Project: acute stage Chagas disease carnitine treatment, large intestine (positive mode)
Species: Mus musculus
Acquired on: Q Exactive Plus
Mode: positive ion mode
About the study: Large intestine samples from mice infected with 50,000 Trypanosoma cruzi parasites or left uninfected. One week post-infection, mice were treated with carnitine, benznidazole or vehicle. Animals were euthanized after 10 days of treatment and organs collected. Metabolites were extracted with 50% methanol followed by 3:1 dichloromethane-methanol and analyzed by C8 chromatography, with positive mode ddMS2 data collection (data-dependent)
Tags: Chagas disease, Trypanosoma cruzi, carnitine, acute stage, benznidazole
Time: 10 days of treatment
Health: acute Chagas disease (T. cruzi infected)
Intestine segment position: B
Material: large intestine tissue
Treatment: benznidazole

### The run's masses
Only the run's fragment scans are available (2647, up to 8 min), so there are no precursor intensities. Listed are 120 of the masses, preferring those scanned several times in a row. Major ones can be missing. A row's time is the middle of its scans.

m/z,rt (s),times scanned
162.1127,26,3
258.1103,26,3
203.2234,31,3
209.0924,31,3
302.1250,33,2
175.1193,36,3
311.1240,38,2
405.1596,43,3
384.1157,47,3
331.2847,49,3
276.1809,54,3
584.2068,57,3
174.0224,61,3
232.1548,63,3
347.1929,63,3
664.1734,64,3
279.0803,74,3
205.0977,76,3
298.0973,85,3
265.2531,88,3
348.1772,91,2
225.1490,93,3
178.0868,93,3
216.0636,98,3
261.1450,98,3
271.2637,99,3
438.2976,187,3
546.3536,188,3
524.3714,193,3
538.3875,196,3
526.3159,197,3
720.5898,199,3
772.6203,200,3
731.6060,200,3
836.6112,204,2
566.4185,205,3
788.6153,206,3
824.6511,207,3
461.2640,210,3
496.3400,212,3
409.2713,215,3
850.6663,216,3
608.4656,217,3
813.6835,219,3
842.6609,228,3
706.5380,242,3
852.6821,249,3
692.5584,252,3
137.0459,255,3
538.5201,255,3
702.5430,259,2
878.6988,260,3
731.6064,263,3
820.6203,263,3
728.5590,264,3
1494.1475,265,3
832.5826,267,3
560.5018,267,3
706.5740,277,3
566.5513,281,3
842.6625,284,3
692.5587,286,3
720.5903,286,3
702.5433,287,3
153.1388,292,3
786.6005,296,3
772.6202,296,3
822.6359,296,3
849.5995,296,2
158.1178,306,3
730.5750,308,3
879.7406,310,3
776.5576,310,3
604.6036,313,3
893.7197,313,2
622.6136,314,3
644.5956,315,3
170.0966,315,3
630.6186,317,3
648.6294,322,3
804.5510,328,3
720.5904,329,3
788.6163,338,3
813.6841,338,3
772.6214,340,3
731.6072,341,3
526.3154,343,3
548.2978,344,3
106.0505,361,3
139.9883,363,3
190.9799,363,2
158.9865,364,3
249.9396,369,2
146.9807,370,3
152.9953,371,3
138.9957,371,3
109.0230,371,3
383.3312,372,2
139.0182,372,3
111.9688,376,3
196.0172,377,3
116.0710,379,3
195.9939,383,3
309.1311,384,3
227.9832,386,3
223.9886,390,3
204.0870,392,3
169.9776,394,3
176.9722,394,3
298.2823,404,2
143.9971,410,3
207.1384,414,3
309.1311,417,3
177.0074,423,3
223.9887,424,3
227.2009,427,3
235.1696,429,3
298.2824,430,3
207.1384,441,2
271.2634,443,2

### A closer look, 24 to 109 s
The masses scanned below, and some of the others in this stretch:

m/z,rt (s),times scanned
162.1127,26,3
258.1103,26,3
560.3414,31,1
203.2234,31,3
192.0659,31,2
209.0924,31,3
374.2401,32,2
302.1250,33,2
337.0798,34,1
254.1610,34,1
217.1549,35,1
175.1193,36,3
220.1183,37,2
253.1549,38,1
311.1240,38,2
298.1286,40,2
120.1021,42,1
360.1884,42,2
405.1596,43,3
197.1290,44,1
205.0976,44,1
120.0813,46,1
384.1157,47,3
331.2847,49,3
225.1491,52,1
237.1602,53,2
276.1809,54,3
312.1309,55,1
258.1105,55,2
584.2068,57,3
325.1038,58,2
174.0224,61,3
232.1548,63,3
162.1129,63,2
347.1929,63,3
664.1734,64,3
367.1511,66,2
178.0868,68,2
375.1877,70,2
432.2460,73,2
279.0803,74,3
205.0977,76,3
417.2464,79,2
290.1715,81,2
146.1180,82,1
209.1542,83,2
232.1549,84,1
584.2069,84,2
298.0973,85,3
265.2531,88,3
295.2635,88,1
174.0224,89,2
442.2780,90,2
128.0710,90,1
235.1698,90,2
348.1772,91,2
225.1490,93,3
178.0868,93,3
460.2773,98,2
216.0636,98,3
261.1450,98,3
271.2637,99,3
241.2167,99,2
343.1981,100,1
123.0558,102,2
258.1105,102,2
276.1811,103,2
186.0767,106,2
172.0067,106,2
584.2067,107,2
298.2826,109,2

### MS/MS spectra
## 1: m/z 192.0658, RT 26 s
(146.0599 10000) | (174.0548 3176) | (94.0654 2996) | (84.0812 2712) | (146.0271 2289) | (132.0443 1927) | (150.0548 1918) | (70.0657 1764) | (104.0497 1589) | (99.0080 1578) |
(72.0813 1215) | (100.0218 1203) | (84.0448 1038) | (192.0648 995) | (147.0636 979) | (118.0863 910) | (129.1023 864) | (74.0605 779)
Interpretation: Tentatively 4-anilino-4-oxobut-2-enoic acid, O=C(O)C=CC(=O)Nc1ccccc1 (C10H9NO3, [M+H]+).
Candidates for C10H9NO3 [M+H]+, with the chance of each:
- 4-anilino-4-oxobut-2-enoic acid, O=C(O)C=CC(=O)Nc1ccccc1: 69%
- something else: 31%
Peaks:
- 84.0448: C4H6NO+
- 94.0654: C6H8N+
- 99.0080: C4H3O3+
- 104.0497: C7H6N+
- 132.0443: C8H6NO+
- 146.0599: C9H8NO+
- 150.0548: C8H8NO2+
- 174.0548: C10H8NO2+
- 192.0648: precursor

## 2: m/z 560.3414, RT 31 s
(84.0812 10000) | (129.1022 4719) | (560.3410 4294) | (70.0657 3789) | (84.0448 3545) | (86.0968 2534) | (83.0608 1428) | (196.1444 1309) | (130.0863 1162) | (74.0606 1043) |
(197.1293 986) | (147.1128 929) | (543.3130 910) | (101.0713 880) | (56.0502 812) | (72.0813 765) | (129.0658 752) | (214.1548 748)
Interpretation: C24H46N7O8+; most likely C24H45N7O8 as [M+H]+. No structure assigned.
Peaks:
- 56.0502: C3H6N+
- 70.0657: C4H8N+
- 72.0813: C4H10N+
- 74.0606: C3H8NO+
- 83.0608: C4H7N2+
- 84.0448: C4H6NO+
- 84.0812: C5H10N+
- 86.0968: C5H12N+
- 101.0713: C4H9N2O+
- 129.0658: C5H9N2O2+
- 129.1022: C6H13N2O+
- 130.0863: C6H12NO2+
- 147.1128: C6H15N2O2+
- 196.1444: C10H18N3O+
- 197.1293: C10H17N2O2+
- 214.1548: C10H20N3O2+
- 543.3130: C24H43N6O8+
- 560.3410: precursor

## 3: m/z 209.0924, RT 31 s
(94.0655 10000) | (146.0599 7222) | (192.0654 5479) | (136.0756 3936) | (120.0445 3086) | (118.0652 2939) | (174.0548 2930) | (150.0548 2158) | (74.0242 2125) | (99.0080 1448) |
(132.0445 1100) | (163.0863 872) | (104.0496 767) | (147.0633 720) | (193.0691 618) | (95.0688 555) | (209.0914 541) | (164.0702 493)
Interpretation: Kynurenine, C10H12N2O3, [M+H]+, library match (level 2). SMILES Nc1ccccc1C(=O)CC(N)C(=O)O. Belongs to Organic oxygen compounds / Organooxygen compounds.
Peaks:
- 74.0242: C2H4NO2+
- 94.0655: C6H8N+ (piece *c1ccccc1N)
- 99.0080: C4H3O3+
- 104.0496: C7H6N+
- 118.0652: C8H8N+
- 120.0445: C7H6NO+ (piece *C(=O)c1ccccc1N)
- 132.0445: C8H6NO+
- 136.0756: C8H10NO+ (piece *CC(=O)c1ccccc1N)
- 146.0599: C9H8NO+
- 150.0548: C8H8NO2+
- 163.0863: C9H11N2O+
- 164.0702: C9H10NO2+
- 174.0548: C10H8NO2+
- 192.0654: C10H10NO3+
- 209.0914: precursor

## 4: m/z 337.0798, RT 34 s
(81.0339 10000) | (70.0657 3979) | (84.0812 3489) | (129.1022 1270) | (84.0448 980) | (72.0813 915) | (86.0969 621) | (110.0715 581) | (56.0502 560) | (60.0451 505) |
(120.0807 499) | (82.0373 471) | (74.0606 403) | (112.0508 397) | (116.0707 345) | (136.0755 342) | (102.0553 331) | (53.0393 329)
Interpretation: By mass alone: 110.0715 C5H8N3+, 86.0969 C5H12N+, 84.0812 C5H10N+, 84.0448 C4H6NO+, 81.0339 C5H5O+, 72.0813 C4H10N+, 70.0657 C4H8N+, 60.0451 C2H6NO+, 56.0502 C3H6N+. Commonly read as 84.0812 (lysine or pipecolate immonium), 70.0657 (proline immonium), though other structures fit.

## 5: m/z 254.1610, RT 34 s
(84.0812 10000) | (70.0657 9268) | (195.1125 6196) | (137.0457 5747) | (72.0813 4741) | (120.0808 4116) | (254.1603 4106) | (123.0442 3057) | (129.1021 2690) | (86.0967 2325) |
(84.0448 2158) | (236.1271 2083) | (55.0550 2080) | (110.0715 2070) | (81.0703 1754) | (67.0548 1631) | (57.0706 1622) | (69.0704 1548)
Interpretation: By mass alone: 120.0808 C8H10N+, 86.0967 C5H12N+, 72.0813 C4H10N+, 57.0706 C4H9+. Commonly read as 120.0808 (phenylalanine immonium), 86.0967 (leucine or isoleucine immonium), though other structures fit.

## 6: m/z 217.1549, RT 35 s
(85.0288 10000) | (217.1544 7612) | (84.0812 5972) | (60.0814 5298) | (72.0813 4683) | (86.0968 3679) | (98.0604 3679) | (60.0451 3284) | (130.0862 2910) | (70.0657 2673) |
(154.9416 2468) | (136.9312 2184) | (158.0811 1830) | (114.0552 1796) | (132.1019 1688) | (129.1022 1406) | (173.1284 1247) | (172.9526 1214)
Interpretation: Best ion formula, uncertain: C10H21N2O3+.
Peaks:
- 60.0451: C2H6NO+
- 60.0814: C3H10N+
- 70.0657: C4H8N+
- 72.0813: C4H10N+
- 84.0812: C5H10N+
- 85.0288: C4H5O2+
- 86.0968: C5H12N+
- 98.0604: C5H8NO+
- 114.0552: C5H8NO2+
- 129.1022: C6H13N2O+
- 130.0862: C6H12NO2+
- 132.1019: C6H14NO2+
- 158.0811: C7H12NO3+
- 173.1284: C8H17N2O2+
- 217.1544: precursor

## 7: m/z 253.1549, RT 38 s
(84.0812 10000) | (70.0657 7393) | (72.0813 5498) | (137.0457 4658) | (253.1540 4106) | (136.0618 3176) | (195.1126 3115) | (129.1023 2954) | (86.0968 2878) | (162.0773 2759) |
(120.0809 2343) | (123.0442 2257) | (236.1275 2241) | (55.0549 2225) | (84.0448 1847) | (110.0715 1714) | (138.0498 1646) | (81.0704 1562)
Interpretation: Best ion formula, uncertain: C13H21N2O3+.
Candidates for C13H20N2O3 [M+H]+, with the chance of each:
- NCCCCNC(Cc1ccc(O)cc1)C(=O)O: 48%
- N-(4-aminobutyl)-3-(3,4-dihydroxyphenyl)propanimidic acid, NCCCCNC(=O)CCc1ccc(O)c(O)c1: 6%
- NCCCCNC(=O)C(O)Cc1ccc(O)cc1 (in silico): 5%
- something else: 41%
Peaks:
- 55.0549: C4H7+
- 70.0657: C4H8N+
- 72.0813: C4H10N+
- 81.0704: C6H9+
- 84.0448: C4H6NO+
- 84.0812: C5H10N+
- 86.0968: C5H12N+
- 120.0809: C8H10N+
- 123.0442: C7H7O2+
- 129.1023: C6H13N2O+
- 195.1126: C10H15N2O2+
- 236.1275: C13H18NO3+
- 253.1540: precursor

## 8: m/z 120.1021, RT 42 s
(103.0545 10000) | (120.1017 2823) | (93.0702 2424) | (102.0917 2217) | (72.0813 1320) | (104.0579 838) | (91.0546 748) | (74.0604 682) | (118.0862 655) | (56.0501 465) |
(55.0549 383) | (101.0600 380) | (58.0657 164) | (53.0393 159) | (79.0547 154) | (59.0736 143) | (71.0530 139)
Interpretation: The ion is C5H14NO2+. A better scan would help confirm this.

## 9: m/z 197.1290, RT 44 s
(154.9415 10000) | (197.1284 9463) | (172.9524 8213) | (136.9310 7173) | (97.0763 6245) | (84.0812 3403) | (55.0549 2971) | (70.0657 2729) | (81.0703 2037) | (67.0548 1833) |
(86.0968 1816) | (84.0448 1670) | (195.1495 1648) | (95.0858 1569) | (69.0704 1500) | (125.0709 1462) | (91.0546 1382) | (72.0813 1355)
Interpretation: Best ion formula, uncertain: C10H17N2O2+. A better scan would help confirm this.
Peaks:
- 55.0549: C4H7+
- 67.0548: C5H7+
- 69.0704: C5H9+
- 70.0657: C4H8N+
- 72.0813: C4H10N+
- 81.0703: C6H9+
- 84.0448: C4H6NO+
- 84.0812: C5H10N+
- 86.0968: C5H12N+
- 91.0546: C7H7+
- 95.0858: C7H11+
- 97.0763: C5H9N2+
- 125.0709: C6H9N2O+
- 197.1284: precursor

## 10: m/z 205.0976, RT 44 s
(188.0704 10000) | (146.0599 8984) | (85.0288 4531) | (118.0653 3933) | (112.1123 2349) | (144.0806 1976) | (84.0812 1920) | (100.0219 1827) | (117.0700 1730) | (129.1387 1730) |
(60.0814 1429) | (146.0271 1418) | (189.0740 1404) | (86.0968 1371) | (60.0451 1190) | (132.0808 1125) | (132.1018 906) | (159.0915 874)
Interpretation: [M+H]+ of C11H12N2O2, probably Tryptophan, NC(Cc1c[nH]c2ccccc12)C(=O)O. Class: Indoles and derivatives.
Candidates for C11H12N2O2 [M+H]+, with the chance of each:
- Tryptophan, NC(Cc1c[nH]c2ccccc12)C(=O)O: 81%
- something else: 19%
Peaks:
- 60.0451: C2H6NO+
- 84.0812: C5H10N+
- 85.0288: C4H5O2+
- 117.0700: C9H9+
- 118.0653: C8H8N+ (piece *c1c[nH]c2ccccc12)
- 132.0808: C9H10N+ (piece *Cc1c[nH]c2ccccc12)
- 144.0806: C10H10N+
- 146.0599: C9H8NO+
- 159.0915: C10H11N2+ tryptophan immonium
- 188.0704: C11H10NO2+

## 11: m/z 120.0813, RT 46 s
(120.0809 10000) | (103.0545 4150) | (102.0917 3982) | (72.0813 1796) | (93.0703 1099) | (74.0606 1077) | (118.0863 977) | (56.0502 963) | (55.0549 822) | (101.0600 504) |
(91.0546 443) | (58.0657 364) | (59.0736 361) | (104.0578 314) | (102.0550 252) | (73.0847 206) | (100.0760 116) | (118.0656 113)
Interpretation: The ion is C8H10N+.

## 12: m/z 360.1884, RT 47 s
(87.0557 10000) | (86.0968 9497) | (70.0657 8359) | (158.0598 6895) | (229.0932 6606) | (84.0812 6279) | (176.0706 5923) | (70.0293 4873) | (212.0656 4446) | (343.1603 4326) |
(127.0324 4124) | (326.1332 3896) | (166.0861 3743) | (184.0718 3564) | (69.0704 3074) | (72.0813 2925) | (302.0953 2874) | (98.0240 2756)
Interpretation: By mass alone: 98.0240 C4H4NO2+, 87.0557 C3H7N2O+, 86.0968 C5H12N+, 84.0812 C5H10N+, 72.0813 C4H10N+, 70.0657 C4H8N+, 70.0293 C3H4NO+, 69.0704 C5H9+. Commonly read as 84.0812 (lysine or pipecolate immonium), 70.0657 (proline immonium), though other structures fit. Candidate ion formulas, none certain: C14H26N5O6+, score 0.49.

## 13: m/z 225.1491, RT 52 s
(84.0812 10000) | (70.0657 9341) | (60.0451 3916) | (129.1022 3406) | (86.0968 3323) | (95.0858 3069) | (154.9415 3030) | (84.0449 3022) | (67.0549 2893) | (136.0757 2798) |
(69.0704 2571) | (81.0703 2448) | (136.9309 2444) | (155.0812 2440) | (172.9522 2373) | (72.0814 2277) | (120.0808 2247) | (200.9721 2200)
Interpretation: By mass alone: 95.0858 C7H11+, 86.0968 C5H12N+, 81.0703 C6H9+, 72.0814 C4H10N+, 69.0704 C5H9+, 67.0549 C5H7+, 60.0451 C2H6NO+. Commonly read as 86.0968 (leucine or isoleucine immonium), though other structures fit.

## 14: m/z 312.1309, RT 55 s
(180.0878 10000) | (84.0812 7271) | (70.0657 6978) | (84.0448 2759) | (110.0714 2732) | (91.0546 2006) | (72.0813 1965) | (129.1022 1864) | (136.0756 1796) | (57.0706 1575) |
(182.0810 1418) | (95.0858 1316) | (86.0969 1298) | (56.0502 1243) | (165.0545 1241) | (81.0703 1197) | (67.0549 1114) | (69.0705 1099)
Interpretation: Losses from the precursor: C5H8O4 to 180.0878. Candidate ion formulas, none certain: C12H18N5O5+, score 0.63. Top candidate: [M+H]+ of C12H17N5O5. Under C12H18N5O5+: assigned ions: 182.0810 C9H12NO3+, 165.0545 C9H9O3+, 136.0756 C8H10NO+, 129.1022 C6H13N2O+, 110.0714 C5H8N3+, 95.0858 C7H11+, 91.0546 C7H7+, 86.0969 C5H12N+, 84.0812 C5H10N+, 84.0448 C4H6NO+, 81.0703 C6H9+, 72.0813 C4H10N+, 70.0657 C4H8N+, 69.0705 C5H9+, 67.0549 C5H7+, 57.0706 C4H9+, 56.0502 C3H6N+.

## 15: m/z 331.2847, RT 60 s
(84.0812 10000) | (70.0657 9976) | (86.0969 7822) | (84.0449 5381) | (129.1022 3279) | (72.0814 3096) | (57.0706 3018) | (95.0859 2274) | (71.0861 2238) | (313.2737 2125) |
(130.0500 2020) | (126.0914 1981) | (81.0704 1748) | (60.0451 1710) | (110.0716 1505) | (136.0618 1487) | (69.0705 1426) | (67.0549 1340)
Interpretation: Losses from the precursor: H2O to 313.2737. By mass alone: 130.0500 C5H8NO3+, 95.0859 C7H11+, 86.0969 C5H12N+, 84.0812 C5H10N+, 84.0449 C4H6NO+, 81.0704 C6H9+, 72.0814 C4H10N+, 71.0861 C5H11+, 70.0657 C4H8N+, 69.0705 C5H9+, 67.0549 C5H7+, 60.0451 C2H6NO+, 57.0706 C4H9+. Commonly read as 86.0969 (leucine or isoleucine immonium), 84.0812 (lysine or pipecolate immonium), 84.0449 (glutamate or glutamine fragment), though other structures fit.

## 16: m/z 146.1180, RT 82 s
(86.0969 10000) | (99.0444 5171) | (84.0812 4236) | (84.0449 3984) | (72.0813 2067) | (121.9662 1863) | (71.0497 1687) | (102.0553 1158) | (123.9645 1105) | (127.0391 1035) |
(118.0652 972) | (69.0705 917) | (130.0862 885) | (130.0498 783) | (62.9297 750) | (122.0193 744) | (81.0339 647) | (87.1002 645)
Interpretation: The ion is C7H16NO2+. Class: Carboxylic acids and derivatives.
Peaks:
- 69.0705: C5H9+
- 71.0497: C4H7O+
- 72.0813: C4H10N+
- 84.0449: C4H6NO+
- 84.0812: C5H10N+
- 86.0969: C5H12N+
- 102.0553: C4H8NO2+
- 130.0862: C6H12NO2+

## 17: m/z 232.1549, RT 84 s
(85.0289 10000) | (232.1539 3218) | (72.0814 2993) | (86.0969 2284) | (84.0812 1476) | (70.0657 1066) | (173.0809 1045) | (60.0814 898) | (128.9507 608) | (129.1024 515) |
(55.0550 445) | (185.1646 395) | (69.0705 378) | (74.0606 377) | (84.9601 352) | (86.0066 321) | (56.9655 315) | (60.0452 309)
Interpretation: Level 3: CAR 4:0 | C11H21NO4 | [M+H]+.
Peaks:
- 55.0550: C4H7+
- 60.0814: C3H10N+
- 70.0657: C4H8N+
- 72.0814: C4H10N+
- 84.0812: C5H10N+
- 85.0289: C4H5O2+
- 86.0969: C5H12N+
- 173.0809: C8H13O4+
- 232.1539: precursor

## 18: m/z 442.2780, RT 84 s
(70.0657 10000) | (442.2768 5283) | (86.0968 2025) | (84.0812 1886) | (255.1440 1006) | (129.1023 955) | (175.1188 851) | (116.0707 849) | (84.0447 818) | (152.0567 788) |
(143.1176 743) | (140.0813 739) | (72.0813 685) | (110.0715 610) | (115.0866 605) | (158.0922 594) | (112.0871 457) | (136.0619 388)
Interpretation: C19H36N7O5+; most likely C19H35N7O5 as [M+H]+. No structure assigned. Class: Polypeptides.
Peaks:
- 70.0657: C4H8N+
- 72.0813: C4H10N+
- 84.0447: C4H6NO+
- 84.0812: C5H10N+
- 86.0968: C5H12N+
- 110.0715: C5H8N3+
- 112.0871: C5H10N3+
- 115.0866: C5H11N2O+
- 116.0707: C5H10NO2+
- 129.1023: C6H13N2O+
- 140.0813: C6H10N3O+
- 143.1176: C7H15N2O+
- 158.0922: C6H12N3O2+
- 175.1188: C6H15N4O2+
- 255.1440: C9H17N7O2+•
- 442.2768: precursor

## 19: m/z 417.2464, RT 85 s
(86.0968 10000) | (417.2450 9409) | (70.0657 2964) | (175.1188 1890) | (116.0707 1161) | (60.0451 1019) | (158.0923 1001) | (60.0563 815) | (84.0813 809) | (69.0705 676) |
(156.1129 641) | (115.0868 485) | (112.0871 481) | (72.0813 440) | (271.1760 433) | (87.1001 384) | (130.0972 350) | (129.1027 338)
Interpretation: C17H33N6O6+; most likely C17H32N6O6 as [M+H]+. No structure assigned. Class: Polypeptides.
Peaks:
- 60.0451: C2H6NO+
- 69.0705: C5H9+
- 70.0657: C4H8N+
- 72.0813: C4H10N+
- 84.0813: C5H10N+
- 86.0968: C5H12N+
- 112.0871: C5H10N3+
- 115.0868: C5H11N2O+
- 116.0707: C5H10NO2+
- 156.1129: C7H14N3O+
- 158.0923: C6H12N3O2+
- 175.1188: C6H15N4O2+
- 271.1760: C12H23N4O3+
- 417.2450: precursor

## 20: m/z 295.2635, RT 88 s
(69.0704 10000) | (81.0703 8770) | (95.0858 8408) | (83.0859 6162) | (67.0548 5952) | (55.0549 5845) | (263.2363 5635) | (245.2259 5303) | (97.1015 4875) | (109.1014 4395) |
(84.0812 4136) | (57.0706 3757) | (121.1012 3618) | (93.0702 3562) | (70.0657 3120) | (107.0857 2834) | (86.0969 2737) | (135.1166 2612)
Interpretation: [M+H-H2O]+ of FA 18:1;O methyl ester, C19H36O3; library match, given at the level the spectrum supports.
Peaks:
- 55.0549: C4H7+
- 57.0706: C4H9+
- 67.0548: C5H7+
- 69.0704: C5H9+
- 81.0703: C6H9+
- 83.0859: C6H11+
- 93.0702: C7H9+
- 95.0858: C7H11+
- 97.1015: C7H13+
- 107.0857: C8H11+
- 109.1014: C8H13+
- 121.1012: C9H13+
- 135.1166: C10H15+
- 245.2259: C18H29+
- 263.2363: C18H31O+

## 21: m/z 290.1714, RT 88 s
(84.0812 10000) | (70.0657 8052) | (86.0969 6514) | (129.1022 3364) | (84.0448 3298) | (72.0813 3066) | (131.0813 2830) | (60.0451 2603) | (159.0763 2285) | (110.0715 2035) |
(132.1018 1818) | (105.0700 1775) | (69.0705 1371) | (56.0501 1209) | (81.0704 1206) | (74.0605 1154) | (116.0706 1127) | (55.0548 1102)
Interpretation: C12H24N3O5+; most likely C12H23N3O5 as [M+H]+. No structure assigned.
Peaks:
- 55.0548: C4H7+
- 56.0501: C3H6N+
- 60.0451: C2H6NO+
- 69.0705: C5H9+
- 70.0657: C4H8N+
- 72.0813: C4H10N+
- 74.0605: C3H8NO+
- 81.0704: C6H9+
- 84.0448: C4H6NO+
- 84.0812: C5H10N+
- 86.0969: C5H12N+
- 105.0700: C8H9+
- 110.0715: C5H8N3+
- 116.0706: C5H10NO2+
- 129.1022: C6H13N2O+
- 131.0813: C5H11N2O2+
- 132.1018: C6H14NO2+
- 159.0763: C6H11N2O3+

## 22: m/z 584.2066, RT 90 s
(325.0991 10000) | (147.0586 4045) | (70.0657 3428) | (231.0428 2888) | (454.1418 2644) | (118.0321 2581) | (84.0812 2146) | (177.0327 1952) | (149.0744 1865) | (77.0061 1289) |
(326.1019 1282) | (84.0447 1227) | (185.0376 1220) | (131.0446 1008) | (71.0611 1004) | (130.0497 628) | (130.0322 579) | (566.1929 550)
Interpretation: C21H38N5O10S2+; most likely C21H37N5O10S2 as [M+H]+. No structure assigned.
Candidates for C21H37N5O10S2 [M+H]+, with the chance of each:
- CC(C)(CO)C(O)C(=O)NCCC(=O)NCCSSCC(NC(=O)CCC(N)C(=O)O)C(=O)NCC(=O)O (in silico): 23%
- something else: 77%
Peaks:
- 70.0657: C4H8N+
- 71.0611: C3H7N2+
- 77.0061: C2H5OS+
- 84.0447: C4H6NO+
- 84.0812: C5H10N+
- 118.0321: C4H8NOS+
- 130.0322: C5H8NOS+
- 130.0497: C5H8NO3+
- 131.0446: C4H7N2O3+
- 147.0586: C5H11N2OS+
- 149.0744: C5H13N2OS+
- 177.0327: C5H9N2O3S+
- 185.0376: C7H9N2O2S+

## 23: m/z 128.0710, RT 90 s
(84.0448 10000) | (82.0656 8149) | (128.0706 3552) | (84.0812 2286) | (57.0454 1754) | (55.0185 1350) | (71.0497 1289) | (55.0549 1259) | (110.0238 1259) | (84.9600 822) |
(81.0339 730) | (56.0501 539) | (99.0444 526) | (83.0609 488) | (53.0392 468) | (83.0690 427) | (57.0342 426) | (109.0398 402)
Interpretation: The ion is C6H10NO2+.
Peaks:
- 53.0392: C4H5+
- 55.0185: C3H3O+
- 55.0549: C4H7+
- 56.0501: C3H6N+
- 57.0342: C3H5O+
- 71.0497: C4H7O+
- 81.0339: C5H5O+
- 82.0656: C5H8N+
- 84.0448: C4H6NO+
- 84.0812: C5H10N+
- 99.0444: C5H7O2+
- 128.0706: precursor

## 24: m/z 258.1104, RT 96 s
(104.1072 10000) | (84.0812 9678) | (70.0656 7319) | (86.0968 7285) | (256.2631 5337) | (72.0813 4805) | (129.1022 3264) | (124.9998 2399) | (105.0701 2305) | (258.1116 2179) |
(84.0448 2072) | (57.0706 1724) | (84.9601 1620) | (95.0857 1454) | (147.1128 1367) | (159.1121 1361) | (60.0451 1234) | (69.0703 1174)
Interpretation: The ion is C8H21NO6P+.
Peaks:
- 57.0706: C4H9+
- 60.0451: C2H6NO+
- 69.0703: C5H9+
- 70.0656: C4H8N+
- 72.0813: C4H10N+
- 84.0448: C4H6NO+
- 84.0812: C5H10N+
- 86.0968: C5H12N+
- 95.0857: C7H11+
- 104.1072: C5H14NO+
- 105.0701: C8H9+
- 124.9998: C2H6O4P+
- 258.1116: precursor

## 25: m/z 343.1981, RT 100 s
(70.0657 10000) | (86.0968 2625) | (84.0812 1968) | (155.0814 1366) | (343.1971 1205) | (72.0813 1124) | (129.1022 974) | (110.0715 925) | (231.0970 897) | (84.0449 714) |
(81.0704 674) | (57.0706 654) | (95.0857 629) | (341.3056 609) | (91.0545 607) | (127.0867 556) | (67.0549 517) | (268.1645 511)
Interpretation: C15H27N4O5+; most likely C15H26N4O5 as [M+H]+. No structure assigned. Class: Polypeptides.
Peaks:
- 57.0706: C4H9+
- 67.0549: C5H7+
- 70.0657: C4H8N+
- 72.0813: C4H10N+
- 81.0704: C6H9+
- 84.0449: C4H6NO+
- 84.0812: C5H10N+
- 86.0968: C5H12N+
- 91.0545: C7H7+
- 95.0857: C7H11+
- 110.0715: C5H8N3+
- 127.0867: C6H11N2O+
- 129.1022: C6H13N2O+
- 155.0814: C7H11N2O2+
- 231.0970: C9H15N2O5+
- 343.1971: precursor

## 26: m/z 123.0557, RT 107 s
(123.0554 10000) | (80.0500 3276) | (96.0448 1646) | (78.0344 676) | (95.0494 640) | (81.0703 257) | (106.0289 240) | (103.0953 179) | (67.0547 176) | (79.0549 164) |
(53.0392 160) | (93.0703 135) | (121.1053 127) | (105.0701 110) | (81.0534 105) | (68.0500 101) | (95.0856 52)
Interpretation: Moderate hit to Nicotinamide, NC(=O)c1cccnc1; C6H6N2O as [M+H]+. The formula is firmer than the structure. The isomer Isonicotinamide (NC(=O)c1ccncc1) fits about as well. Class: Pyridines and derivatives.
Peaks:
- 53.0392: C4H5+
- 68.0500: C4H6N+
- 78.0344: C5H4N+
- 80.0500: C5H6N+
- 96.0448: C5H6NO+
- 106.0289: C6H4NO+
- 123.0554: precursor

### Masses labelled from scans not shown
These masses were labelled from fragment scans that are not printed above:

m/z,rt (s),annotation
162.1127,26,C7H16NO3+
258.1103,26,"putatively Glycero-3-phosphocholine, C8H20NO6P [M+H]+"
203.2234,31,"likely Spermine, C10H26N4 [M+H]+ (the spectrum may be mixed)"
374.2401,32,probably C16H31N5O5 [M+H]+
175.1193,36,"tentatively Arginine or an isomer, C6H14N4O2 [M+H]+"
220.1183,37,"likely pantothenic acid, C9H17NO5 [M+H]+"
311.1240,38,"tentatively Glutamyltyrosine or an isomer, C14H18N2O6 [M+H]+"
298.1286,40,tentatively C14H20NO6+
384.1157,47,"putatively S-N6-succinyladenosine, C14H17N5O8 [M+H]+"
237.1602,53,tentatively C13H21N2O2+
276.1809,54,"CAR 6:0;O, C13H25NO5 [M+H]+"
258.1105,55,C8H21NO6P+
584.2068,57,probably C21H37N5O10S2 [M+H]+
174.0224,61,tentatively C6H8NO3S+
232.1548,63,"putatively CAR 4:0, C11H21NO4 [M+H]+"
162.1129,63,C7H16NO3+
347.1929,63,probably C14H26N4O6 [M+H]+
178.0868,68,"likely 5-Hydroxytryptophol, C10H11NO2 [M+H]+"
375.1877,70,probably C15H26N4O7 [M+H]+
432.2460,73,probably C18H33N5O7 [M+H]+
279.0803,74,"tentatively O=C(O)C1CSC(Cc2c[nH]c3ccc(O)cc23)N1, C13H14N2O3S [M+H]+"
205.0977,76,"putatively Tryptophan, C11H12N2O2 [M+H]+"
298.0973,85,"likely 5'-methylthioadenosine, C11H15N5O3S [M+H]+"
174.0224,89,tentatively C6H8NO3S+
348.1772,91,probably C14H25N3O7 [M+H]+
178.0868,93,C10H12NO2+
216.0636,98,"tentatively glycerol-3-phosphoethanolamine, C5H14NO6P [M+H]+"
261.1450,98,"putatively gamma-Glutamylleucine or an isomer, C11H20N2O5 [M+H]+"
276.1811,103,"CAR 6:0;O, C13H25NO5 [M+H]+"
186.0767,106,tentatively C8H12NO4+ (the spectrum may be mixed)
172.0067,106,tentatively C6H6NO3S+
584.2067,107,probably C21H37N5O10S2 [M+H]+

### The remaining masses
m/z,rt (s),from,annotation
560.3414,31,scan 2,probably C24H45N7O8 [M+H]+
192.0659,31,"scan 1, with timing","tentatively 4-anilino-4-oxobut-2-enoic acid, C10H9NO3 [M+H]+, though it may just be [M+H-NH3]+ of the molecule that gives 209.0924 (putatively Kynurenine)"
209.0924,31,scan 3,"putatively Kynurenine, C10H12N2O3 [M+H]+"
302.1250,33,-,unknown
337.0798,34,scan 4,unknown
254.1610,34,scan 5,unknown
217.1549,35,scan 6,tentatively C10H21N2O3+
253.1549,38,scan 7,tentatively C13H21N2O3+
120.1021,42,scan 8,probably C5H14NO2+
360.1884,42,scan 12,unknown
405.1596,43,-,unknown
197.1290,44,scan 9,tentatively C10H17N2O2+
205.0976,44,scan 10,"likely Tryptophan, C11H12N2O2 [M+H]+"
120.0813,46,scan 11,probably C8H10N+
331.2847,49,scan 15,unknown
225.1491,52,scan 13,unknown
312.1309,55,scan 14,unknown
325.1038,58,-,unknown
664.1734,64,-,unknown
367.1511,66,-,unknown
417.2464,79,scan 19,probably C17H32N6O6 [M+H]+
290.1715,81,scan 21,probably C12H23N3O5 [M+H]+
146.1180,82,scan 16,C7H16NO2+
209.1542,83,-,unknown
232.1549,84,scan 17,"CAR 4:0, C11H21NO4 [M+H]+"
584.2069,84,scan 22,probably C21H37N5O10S2 [M+H]+
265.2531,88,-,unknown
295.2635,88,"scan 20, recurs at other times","putatively FA 18:1;O methyl ester, C19H36O3 [M+H-H2O]+ (perhaps background, or a peak's tail)"
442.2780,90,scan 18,probably C19H35N7O5 [M+H]+
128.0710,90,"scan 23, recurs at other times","C6H10NO2+ (perhaps background, or a peak's tail)"
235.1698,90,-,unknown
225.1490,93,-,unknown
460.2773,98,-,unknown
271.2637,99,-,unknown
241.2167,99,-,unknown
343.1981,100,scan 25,probably C15H26N4O5 [M+H]+
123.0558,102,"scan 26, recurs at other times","tentatively Nicotinamide or an isomer, C6H6N2O [M+H]+ (perhaps background, or a peak's tail)"
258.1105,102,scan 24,C8H21NO6P+
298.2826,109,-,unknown